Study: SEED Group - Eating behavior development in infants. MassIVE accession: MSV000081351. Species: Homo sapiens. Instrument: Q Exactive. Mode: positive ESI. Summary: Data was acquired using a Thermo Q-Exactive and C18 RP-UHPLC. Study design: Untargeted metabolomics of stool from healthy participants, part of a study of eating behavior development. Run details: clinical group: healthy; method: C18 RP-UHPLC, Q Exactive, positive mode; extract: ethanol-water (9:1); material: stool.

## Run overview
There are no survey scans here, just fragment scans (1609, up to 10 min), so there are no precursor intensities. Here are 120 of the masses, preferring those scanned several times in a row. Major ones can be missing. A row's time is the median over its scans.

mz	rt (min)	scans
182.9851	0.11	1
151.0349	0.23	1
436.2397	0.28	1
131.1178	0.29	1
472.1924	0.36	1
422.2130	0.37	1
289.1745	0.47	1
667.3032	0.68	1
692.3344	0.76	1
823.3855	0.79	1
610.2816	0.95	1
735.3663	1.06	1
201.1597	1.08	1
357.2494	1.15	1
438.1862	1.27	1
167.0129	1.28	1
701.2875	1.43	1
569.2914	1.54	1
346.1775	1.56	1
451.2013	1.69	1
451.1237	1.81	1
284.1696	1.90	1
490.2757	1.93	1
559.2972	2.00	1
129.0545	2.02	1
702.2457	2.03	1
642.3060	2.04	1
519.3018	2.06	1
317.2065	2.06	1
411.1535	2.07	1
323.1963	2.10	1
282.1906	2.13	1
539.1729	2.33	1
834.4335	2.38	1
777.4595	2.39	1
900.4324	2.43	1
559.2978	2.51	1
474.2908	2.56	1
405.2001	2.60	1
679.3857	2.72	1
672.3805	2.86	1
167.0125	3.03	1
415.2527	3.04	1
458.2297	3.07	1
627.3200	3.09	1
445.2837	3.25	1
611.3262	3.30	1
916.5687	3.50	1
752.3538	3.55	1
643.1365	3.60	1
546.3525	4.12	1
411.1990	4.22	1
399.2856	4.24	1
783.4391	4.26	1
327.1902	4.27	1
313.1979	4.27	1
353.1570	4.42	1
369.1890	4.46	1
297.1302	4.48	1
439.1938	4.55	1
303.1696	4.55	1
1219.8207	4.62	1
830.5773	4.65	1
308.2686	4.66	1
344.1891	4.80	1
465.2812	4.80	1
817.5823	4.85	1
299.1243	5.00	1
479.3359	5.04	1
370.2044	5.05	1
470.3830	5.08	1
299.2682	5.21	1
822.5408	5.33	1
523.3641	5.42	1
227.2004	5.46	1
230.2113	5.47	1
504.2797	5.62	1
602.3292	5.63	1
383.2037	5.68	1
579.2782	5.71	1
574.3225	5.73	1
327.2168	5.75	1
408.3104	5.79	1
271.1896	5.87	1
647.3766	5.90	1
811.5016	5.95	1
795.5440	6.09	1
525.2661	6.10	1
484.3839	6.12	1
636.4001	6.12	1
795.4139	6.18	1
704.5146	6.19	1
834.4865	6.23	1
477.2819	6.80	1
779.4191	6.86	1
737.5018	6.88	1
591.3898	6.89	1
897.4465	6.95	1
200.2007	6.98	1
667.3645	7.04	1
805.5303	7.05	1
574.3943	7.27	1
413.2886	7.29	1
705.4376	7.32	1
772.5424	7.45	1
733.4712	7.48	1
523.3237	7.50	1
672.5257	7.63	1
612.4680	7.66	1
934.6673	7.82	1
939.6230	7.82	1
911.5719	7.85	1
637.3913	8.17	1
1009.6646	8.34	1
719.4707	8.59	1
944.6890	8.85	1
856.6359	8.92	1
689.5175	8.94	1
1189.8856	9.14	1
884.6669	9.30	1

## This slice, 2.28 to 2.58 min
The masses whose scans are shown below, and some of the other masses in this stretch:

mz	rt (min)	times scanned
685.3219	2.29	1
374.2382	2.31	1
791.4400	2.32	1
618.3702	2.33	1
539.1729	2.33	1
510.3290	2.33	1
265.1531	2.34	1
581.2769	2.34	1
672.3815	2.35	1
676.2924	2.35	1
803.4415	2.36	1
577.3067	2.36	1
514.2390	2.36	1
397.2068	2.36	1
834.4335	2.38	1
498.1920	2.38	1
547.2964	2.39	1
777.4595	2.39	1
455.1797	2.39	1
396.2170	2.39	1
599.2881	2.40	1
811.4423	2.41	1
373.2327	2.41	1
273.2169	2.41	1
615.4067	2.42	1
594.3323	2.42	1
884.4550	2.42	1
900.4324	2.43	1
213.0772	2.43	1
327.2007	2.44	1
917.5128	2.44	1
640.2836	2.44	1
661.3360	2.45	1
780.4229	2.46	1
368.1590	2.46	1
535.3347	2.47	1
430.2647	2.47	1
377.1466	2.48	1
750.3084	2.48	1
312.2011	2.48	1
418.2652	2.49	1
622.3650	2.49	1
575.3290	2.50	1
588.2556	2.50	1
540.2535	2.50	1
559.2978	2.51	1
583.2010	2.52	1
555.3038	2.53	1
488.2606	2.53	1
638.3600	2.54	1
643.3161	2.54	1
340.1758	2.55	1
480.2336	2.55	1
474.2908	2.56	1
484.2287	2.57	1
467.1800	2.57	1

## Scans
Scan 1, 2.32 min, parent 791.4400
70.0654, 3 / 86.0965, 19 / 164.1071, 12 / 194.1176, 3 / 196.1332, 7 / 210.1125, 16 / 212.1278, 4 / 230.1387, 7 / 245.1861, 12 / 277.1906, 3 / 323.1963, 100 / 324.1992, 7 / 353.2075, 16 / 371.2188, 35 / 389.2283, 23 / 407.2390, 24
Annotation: Small ions: 164.1071 C10H14NO+, 86.0965 C5H12N+.

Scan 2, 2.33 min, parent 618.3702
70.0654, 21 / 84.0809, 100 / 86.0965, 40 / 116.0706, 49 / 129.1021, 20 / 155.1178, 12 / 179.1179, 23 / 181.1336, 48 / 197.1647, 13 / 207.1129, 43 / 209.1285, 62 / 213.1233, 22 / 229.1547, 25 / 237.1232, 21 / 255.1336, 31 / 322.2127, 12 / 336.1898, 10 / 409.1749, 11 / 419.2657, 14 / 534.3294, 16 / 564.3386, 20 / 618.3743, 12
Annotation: C28H52N5O10+; most likely C28H51N5O10 as [M+H]+. No structure assigned. (p = 0.76).
Peak formulas, by exact mass:
- 70.0654: C4H8N+
- 84.0809: C5H10N+
- 86.0965: C5H12N+
- 116.0706: C5H10NO2+
- 129.1021: C6H13N2O+
- 155.1178: C8H15N2O+
- 179.1179: C10H15N2O+
- 181.1336: C10H17N2O+
- 197.1647: C11H21N2O+
- 207.1129: C11H15N2O2+
- 209.1285: C11H17N2O2+
- 213.1233: C10H17N2O3+
- 229.1547: C11H21N2O3+
- 237.1232: C12H17N2O3+
- 255.1336: C12H19N2O4+
- 322.2127: C17H28N3O3+
- 419.2657: C21H39O8+
- 564.3386: C28H46N5O7+
- 618.3743: precursor

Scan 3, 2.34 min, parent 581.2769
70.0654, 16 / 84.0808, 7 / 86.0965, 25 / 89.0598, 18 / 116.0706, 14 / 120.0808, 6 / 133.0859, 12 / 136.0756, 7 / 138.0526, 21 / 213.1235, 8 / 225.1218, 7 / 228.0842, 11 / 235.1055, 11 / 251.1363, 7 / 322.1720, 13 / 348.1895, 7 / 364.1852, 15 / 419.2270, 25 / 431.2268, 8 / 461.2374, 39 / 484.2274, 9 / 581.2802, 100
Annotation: C25H42N4NaO10+; most likely C25H42N4O10 as [M+Na]+. No structure assigned. (p = 0.76).
Peak formulas, by exact mass:
- 70.0654: C4H8N+
- 84.0808: C5H10N+
- 86.0965: C5H12N+
- 89.0598: C4H9O2+
- 116.0706: C5H10NO2+
- 120.0808: C8H10N+
- 136.0756: C8H10NO+
- 138.0526: C5H9NNaO2+
- 213.1235: C10H17N2O3+
- 225.1218: C9H18N2NaO3+
- 228.0842: C8H15NNaO5+
- 235.1055: C10H16N2NaO3+
- 251.1363: C11H20N2NaO3+
- 348.1895: C16H27N3NaO4+
- 419.2270: C19H32N4NaO5+
- 581.2802: precursor

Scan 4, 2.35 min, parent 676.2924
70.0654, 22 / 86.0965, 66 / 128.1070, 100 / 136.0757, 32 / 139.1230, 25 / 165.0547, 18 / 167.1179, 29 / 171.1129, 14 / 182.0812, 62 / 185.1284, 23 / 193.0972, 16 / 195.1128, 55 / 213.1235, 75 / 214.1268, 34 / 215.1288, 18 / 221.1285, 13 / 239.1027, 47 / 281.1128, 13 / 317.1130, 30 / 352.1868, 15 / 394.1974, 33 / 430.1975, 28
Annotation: Formula candidates: C29H46N3O15+ 0.08. Precursor loses C12H20O10 to 352.1868. Small ions: 171.1129 C8H15N2O2+, 167.1179 C9H15N2O+, 139.1230 C8H15N2+, 136.0757 C8H10NO+, 128.1070 C7H14NO+, 86.0965 C5H12N+, 70.0654 C4H8N+.

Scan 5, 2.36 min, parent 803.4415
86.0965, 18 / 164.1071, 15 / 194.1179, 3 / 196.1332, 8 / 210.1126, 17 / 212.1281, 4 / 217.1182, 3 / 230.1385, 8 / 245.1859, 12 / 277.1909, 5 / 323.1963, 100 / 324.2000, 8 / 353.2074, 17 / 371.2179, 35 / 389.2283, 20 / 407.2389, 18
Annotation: Small ions: 164.1071 C10H14NO+, 86.0965 C5H12N+.

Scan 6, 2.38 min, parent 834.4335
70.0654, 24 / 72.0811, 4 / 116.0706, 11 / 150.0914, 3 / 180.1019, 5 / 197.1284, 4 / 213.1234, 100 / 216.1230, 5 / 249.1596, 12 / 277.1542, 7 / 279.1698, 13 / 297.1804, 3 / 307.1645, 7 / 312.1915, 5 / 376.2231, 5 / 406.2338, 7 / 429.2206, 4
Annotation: Small ions: 116.0706 C5H10NO2+, 70.0654 C4H8N+.

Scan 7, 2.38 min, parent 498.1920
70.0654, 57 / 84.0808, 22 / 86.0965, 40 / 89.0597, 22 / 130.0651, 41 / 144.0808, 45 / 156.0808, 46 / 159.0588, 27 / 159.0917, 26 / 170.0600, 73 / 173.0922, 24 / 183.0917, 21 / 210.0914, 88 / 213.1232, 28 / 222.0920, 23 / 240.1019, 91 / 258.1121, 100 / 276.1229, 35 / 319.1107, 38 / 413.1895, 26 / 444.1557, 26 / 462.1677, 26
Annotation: Small ions: 173.0922 C7H13N2O3+, 159.0917 C10H11N2+, 156.0808 C11H10N+, 144.0808 C10H10N+, 130.0651 C9H8N+, 89.0597 C4H9O2+, 86.0965 C5H12N+, 84.0808 C5H10N+, 70.0654 C4H8N+.

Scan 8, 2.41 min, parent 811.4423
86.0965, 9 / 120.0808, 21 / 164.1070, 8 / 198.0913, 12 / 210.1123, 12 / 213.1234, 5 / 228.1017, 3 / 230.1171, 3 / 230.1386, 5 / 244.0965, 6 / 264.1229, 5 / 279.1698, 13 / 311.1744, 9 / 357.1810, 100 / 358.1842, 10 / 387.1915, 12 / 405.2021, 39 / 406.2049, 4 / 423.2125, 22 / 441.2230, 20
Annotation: Small ions: 164.1070 C10H14NO+, 120.0808 C8H10N+, 86.0965 C5H12N+.

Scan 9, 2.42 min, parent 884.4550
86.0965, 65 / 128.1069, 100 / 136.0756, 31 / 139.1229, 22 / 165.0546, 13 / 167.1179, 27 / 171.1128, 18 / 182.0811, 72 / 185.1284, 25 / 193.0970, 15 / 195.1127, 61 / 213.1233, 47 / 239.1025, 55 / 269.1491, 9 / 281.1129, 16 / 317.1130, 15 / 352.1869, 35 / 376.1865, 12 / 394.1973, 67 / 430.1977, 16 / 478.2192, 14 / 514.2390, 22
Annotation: Small ions: 171.1128 C8H15N2O2+, 167.1179 C9H15N2O+, 139.1229 C8H15N2+, 136.0756 C8H10NO+, 128.1069 C7H14NO+, 86.0965 C5H12N+.

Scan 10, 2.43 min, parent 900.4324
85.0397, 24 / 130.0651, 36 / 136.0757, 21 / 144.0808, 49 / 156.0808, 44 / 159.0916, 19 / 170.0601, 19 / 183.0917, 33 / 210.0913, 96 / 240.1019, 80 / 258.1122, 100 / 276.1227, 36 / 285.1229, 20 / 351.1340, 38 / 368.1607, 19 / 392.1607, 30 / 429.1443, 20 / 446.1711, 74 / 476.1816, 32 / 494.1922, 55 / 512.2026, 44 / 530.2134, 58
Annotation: Small ions: 159.0916 C10H11N2+, 156.0808 C11H10N+, 144.0808 C10H10N+, 136.0757 C8H10NO+, 130.0651 C9H8N+, 85.0397 C3H5N2O+.

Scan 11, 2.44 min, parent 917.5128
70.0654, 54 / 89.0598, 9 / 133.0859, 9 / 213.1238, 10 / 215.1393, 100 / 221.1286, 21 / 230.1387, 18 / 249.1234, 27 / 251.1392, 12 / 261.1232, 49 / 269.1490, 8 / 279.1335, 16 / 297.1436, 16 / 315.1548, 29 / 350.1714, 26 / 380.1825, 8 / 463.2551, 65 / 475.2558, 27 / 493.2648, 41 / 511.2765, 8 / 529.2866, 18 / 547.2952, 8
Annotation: Small ions: 89.0598 C4H9O2+, 70.0654 C4H8N+.

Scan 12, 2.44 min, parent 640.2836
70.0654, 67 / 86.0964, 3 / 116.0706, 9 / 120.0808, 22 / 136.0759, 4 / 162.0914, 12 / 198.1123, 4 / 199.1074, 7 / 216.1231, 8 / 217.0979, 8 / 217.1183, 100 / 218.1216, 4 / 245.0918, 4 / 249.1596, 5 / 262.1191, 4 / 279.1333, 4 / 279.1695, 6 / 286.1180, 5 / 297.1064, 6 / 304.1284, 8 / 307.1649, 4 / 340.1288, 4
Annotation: Small ions: 120.0808 C8H10N+, 116.0706 C5H10NO2+, 70.0654 C4H8N+.

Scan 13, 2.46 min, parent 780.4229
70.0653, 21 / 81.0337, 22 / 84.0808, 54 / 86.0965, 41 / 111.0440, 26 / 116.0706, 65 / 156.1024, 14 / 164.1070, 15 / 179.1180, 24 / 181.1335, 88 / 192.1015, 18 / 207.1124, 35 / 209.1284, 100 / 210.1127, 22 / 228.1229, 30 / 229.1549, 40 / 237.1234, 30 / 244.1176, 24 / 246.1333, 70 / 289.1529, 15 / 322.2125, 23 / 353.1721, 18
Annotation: Small ions: 164.1070 C10H14NO+, 156.1024 C8H14NO2+, 116.0706 C5H10NO2+, 111.0440 C6H7O2+, 86.0965 C5H12N+, 84.0808 C5H10N+, 81.0337 C5H5O+, 70.0653 C4H8N+.

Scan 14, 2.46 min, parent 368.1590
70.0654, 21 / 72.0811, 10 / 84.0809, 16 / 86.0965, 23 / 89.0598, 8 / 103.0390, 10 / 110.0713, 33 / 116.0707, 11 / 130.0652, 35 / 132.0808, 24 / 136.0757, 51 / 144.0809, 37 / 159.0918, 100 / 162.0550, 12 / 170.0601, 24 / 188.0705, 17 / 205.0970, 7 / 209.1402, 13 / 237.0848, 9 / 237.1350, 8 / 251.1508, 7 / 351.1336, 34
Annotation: The ion is C20H22N3O4+. (p = 0.97). Class: Carboxylic acids and derivatives.
Peak formulas, by exact mass:
- 70.0654: C4H8N+
- 72.0811: C4H10N+
- 84.0809: C5H10N+
- 86.0965: C5H12N+
- 103.0390: C4H7O3+
- 110.0713: C5H8N3+
- 116.0707: C5H10NO2+
- 130.0652: C9H8N+
- 132.0808: C9H10N+
- 136.0757: C8H10NO+
- 144.0809: C10H10N+
- 159.0918: C10H11N2+
- 162.0550: C9H8NO2+
- 170.0601: C11H8NO+
- 188.0705: C11H10NO2+
- 205.0970: C11H13N2O2+
- 351.1336: C20H19N2O4+

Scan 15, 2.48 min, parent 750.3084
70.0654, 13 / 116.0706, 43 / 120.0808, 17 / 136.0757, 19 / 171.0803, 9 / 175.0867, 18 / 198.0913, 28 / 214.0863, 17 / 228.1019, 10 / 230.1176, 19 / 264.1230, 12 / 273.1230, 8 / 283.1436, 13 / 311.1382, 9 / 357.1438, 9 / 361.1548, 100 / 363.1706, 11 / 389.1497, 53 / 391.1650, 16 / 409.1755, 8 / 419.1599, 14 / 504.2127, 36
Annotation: Small ions: 136.0757 C8H10NO+, 120.0808 C8H10N+, 116.0706 C5H10NO2+, 70.0654 C4H8N+.

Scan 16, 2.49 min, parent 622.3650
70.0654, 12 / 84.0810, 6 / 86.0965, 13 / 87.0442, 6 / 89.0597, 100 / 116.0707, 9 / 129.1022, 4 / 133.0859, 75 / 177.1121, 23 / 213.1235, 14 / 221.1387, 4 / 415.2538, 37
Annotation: Best ion formula, uncertain: C26H56NO15+. (p = 0.84).
Ranked candidates for C26H52O15 [M+NH4]+:
- CC1OC(OCCOCCOCCOCCOCCOCCOCCOCCOCCOCCO)C(O)C(O)C1O (in silico) 0.10
- OCCOCCOCCOCCOCCOCCOCCOCCOCCOCCOC1CC(O)C(O)C(CO)O1 (in silico) 0.03
- not listed 0.87
Peak formulas, by exact mass:
- 87.0442: C4H7O2+
- 89.0597: C4H9O2+
- 177.1121: C8H17O4+
- 415.2538: C18H39O10+

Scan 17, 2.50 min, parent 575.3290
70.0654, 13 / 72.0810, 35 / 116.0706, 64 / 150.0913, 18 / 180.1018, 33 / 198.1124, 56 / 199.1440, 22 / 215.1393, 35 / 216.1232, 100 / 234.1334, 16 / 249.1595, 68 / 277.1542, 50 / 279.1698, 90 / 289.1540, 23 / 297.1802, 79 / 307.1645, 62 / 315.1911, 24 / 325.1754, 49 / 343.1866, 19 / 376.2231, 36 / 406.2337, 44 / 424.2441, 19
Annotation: Best ion formula, uncertain: C26H47N4O10+. (p = 0.53).
Peak formulas, by exact mass:
- 70.0654: C4H8N+
- 72.0810: C4H10N+
- 116.0706: C5H10NO2+
- 150.0913: C9H12NO+
- 180.1018: C10H14NO2+
- 198.1124: C10H16NO3+
- 199.1440: C10H19N2O2+
- 215.1393: C10H19N2O3+
- 216.1232: C10H18NO4+
- 234.1334: C10H20NO5+
- 249.1595: C14H21N2O2+
- 277.1542: C15H21N2O3+
- 279.1698: C15H23N2O3+
- 289.1540: C16H21N2O3+
- 297.1802: C15H25N2O4+
- 307.1645: C16H23N2O4+
- 315.1911: C15H27N2O5+
- 325.1754: C16H25N2O5+
- 343.1866: C16H27N2O6+
- 376.2231: C22H32O5+•
- 406.2337: C23H34O6+•
- 424.2441: C21H34N3O6+

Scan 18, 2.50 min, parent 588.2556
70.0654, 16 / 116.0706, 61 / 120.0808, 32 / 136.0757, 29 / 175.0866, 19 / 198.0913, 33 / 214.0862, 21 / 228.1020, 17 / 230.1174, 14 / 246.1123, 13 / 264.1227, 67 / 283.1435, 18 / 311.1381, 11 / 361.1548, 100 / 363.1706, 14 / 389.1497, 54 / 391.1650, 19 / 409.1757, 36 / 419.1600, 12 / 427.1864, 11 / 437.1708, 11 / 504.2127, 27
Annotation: C29H38N3O10+; most likely C29H37N3O10 as [M+H]+. No structure assigned. (p = 0.81). Class: Carboxylic acids and derivatives.
Ranked candidates for C29H37N3O10 [M+H]+:
- O=C(NC(Cc1ccc(O)cc1)C(=O)N1CCCC1C(=O)O)C(Cc1ccccc1)NCC(=O)C(O)C(O)C(O)CO (in silico) 0.11
- not listed 0.89
Peak formulas, by exact mass:
- 70.0654: C4H8N+
- 116.0706: C5H10NO2+
- 120.0808: C8H10N+
- 136.0757: C8H10NO+
- 175.0866: C10H11N2O+
- 198.0913: C13H12NO+
- 214.0862: C13H12NO2+
- 228.1020: C14H14NO2+
- 230.1174: C14H16NO2+
- 246.1123: C14H16NO3+
- 264.1227: C14H18NO4+
- 283.1435: C17H19N2O2+
- 311.1381: C18H19N2O3+
- 361.1548: C22H21N2O3+
- 363.1706: C22H23N2O3+
- 391.1650: C23H23N2O4+
- 409.1757: C23H25N2O5+
- 427.1864: C23H27N2O6+
- 437.1708: C24H25N2O6+
- 504.2127: C28H30N3O6+

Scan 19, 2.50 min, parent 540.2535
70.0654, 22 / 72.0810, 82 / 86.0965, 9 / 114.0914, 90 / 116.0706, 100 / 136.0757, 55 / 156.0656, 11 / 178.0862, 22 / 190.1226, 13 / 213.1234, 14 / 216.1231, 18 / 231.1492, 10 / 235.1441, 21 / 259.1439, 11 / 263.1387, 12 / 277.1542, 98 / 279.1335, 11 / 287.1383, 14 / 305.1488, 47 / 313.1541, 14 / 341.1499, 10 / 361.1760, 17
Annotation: Best ion formula, uncertain: C25H38N3O10+. A better scan would help confirm this. (p = 0.68).
Peak formulas, by exact mass:
- 70.0654: C4H8N+
- 72.0810: C4H10N+
- 86.0965: C5H12N+
- 114.0914: C6H12NO+
- 116.0706: C5H10NO2+
- 136.0757: C8H10NO+
- 156.0656: C7H10NO3+
- 178.0862: C10H12NO2+
- 190.1226: C12H16NO+
- 213.1234: C10H17N2O3+
- 216.1231: C10H18NO4+
- 231.1492: C14H19N2O+
- 235.1441: C13H19N2O2+
- 259.1439: C15H19N2O2+
- 263.1387: C14H19N2O3+
- 277.1542: C15H21N2O3+
- 279.1335: C14H19N2O4+
- 287.1383: C16H19N2O3+
- 305.1488: C16H21N2O4+
- 313.1541: C18H21N2O3+
- 361.1760: C19H25N2O5+

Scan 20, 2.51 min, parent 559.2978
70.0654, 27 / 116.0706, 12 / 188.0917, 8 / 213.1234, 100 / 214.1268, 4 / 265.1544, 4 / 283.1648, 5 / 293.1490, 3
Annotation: Formula candidates: C25H43N4O10+ 0.13. Small ions: 116.0706 C5H10NO2+, 70.0654 C4H8N+.

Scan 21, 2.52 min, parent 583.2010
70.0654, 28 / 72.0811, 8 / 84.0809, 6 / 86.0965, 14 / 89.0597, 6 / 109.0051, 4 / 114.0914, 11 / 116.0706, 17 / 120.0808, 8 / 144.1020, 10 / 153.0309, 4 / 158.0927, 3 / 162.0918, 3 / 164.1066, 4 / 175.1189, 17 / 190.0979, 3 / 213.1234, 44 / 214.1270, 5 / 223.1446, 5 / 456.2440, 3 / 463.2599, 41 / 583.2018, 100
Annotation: Small ions: 144.1020 C7H14NO2+, 120.0808 C8H10N+, 116.0706 C5H10NO2+, 114.0914 C6H12NO+, 89.0597 C4H9O2+, 86.0965 C5H12N+, 84.0809 C5H10N+, 72.0811 C4H10N+, 70.0654 C4H8N+.

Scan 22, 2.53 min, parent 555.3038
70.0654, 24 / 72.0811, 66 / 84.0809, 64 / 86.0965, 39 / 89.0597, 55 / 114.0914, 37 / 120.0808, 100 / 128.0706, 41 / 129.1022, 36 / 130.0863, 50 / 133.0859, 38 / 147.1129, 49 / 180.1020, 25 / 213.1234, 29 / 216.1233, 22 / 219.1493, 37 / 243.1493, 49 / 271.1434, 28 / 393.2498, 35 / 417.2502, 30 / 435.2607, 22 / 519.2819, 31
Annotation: Formula candidates: C29H44N2NaO7+ 0.12. Precursor loses 2 H2O to 519.2819, C6H10O5 to 393.2498. Small ions: 147.1129 C6H15N2O2+, 130.0863 C6H12NO2+, 129.1022 C6H13N2O+, 128.0706 C6H10NO2+, 120.0808 C8H10N+, 114.0914 C6H12NO+, 89.0597 C4H9O2+, 86.0965 C5H12N+, 84.0809 C5H10N+, 72.0811 C4H10N+, 70.0654 C4H8N+.

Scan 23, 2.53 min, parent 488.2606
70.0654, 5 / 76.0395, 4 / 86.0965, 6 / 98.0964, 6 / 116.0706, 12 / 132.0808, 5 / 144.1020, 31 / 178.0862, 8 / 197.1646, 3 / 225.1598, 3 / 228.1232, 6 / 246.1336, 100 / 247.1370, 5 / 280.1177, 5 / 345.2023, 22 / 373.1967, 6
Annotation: Formula candidates: C22H38N3O9+ 0.22. Small ions: 144.1020 C7H14NO2+, 116.0706 C5H10NO2+, 98.0964 C6H12N+, 86.0965 C5H12N+, 70.0654 C4H8N+.

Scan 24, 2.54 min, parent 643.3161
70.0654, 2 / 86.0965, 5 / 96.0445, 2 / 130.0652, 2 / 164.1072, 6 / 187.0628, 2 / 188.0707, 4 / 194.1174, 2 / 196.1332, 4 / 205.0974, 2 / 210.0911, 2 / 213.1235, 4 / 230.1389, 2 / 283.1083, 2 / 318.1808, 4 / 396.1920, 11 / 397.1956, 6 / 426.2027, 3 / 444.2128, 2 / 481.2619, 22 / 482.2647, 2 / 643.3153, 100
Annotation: Precursor loses C6H10O5 to 481.2619. Small ions: 164.1072 C10H14NO+, 130.0652 C9H8N+, 96.0445 C5H6NO+, 86.0965 C5H12N+, 70.0654 C4H8N+.

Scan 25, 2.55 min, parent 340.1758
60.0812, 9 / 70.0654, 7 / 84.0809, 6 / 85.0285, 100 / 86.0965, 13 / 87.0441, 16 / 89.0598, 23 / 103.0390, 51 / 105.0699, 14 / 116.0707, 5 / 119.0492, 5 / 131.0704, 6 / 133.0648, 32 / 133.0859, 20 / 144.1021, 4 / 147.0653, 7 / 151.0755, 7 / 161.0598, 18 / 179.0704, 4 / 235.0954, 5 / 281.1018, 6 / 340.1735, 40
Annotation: Tentatively the lipid CAR 10:4;O2 (C17H25NO6, [M+H]+). (p = 0.59).
Peak formulas, by exact mass:
- 60.0812: C3H10N+
- 70.0654: C4H8N+
- 84.0809: C5H10N+
- 85.0285: C4H5O2+
- 86.0965: C5H12N+
- 87.0441: C4H7O2+
- 89.0598: C4H9O2+
- 103.0390: C4H7O3+
- 105.0699: C8H9+
- 116.0707: C5H10NO2+
- 119.0492: C8H7O+
- 131.0704: C6H11O3+
- 133.0648: C9H9O+
- 147.0653: C6H11O4+
- 151.0755: C9H11O2+
- 161.0598: C10H9O2+
- 235.0954: C13H15O4+
- 281.1018: C14H17O6+
- 340.1735: precursor

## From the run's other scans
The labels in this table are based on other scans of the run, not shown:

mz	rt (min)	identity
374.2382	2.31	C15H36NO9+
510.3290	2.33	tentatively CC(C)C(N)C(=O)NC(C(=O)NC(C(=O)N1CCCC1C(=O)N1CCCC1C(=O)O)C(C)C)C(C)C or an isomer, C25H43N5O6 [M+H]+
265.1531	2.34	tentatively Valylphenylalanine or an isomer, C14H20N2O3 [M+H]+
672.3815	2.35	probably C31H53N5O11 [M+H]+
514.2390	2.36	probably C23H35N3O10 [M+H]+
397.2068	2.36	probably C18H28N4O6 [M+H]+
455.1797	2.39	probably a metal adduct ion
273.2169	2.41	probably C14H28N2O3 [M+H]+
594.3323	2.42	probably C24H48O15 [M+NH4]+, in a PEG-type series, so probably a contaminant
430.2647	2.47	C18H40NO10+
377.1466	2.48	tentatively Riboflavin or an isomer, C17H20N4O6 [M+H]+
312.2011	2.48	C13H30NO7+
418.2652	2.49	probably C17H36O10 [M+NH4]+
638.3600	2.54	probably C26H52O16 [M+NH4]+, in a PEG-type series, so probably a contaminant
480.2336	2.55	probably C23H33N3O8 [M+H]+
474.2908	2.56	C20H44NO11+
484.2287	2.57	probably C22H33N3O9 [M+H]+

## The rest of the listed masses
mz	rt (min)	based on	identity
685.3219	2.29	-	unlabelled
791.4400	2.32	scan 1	unlabelled
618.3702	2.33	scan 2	probably C28H51N5O10 [M+H]+
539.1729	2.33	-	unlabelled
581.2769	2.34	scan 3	probably C25H42N4O10 [M+Na]+
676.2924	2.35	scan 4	unlabelled
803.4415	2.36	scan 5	unlabelled
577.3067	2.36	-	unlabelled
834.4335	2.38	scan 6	unlabelled
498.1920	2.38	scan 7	unlabelled
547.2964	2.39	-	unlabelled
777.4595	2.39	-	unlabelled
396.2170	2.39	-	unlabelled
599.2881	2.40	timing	probably [M+Na]+ of the molecule that gives 594.3323 (C24H48O15), in a PEG-type series, so probably a contaminant
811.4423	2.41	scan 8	unlabelled
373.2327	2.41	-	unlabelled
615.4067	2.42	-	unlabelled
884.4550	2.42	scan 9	unlabelled
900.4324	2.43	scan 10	unlabelled
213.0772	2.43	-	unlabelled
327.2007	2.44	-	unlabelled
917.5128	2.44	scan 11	unlabelled
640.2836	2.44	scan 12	unlabelled
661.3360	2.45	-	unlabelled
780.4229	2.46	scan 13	unlabelled
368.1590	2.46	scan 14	C20H22N3O4+
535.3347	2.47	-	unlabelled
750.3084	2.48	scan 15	unlabelled
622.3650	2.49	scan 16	tentatively C26H56NO15+
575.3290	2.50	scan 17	tentatively C26H47N4O10+
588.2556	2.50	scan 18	probably C29H37N3O10 [M+H]+
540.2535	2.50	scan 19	tentatively C25H38N3O10+
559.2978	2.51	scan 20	unlabelled
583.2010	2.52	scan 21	unlabelled
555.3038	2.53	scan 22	unlabelled
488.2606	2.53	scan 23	unlabelled
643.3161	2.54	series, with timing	probably [M+Na]+ of the molecule that gives 638.3600 (C26H52O16), in a PEG-type series, so probably a contaminant
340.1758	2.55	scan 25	tentatively CAR 10:4;O2, C17H25NO6 [M+H]+
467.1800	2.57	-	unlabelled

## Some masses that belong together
- At 2.42 min, 2 masses probably come from one molecule, C24H48O15, in a PEG-type series, so probably a contaminant: 594.3323 [M+NH4]+ and 599.2881 [M+Na]+.
- At 2.54 min, 2 masses probably come from one molecule, C26H52O16, in a PEG-type series, so probably a contaminant: 638.3600 [M+NH4]+ and 643.3161 [M+Na]+.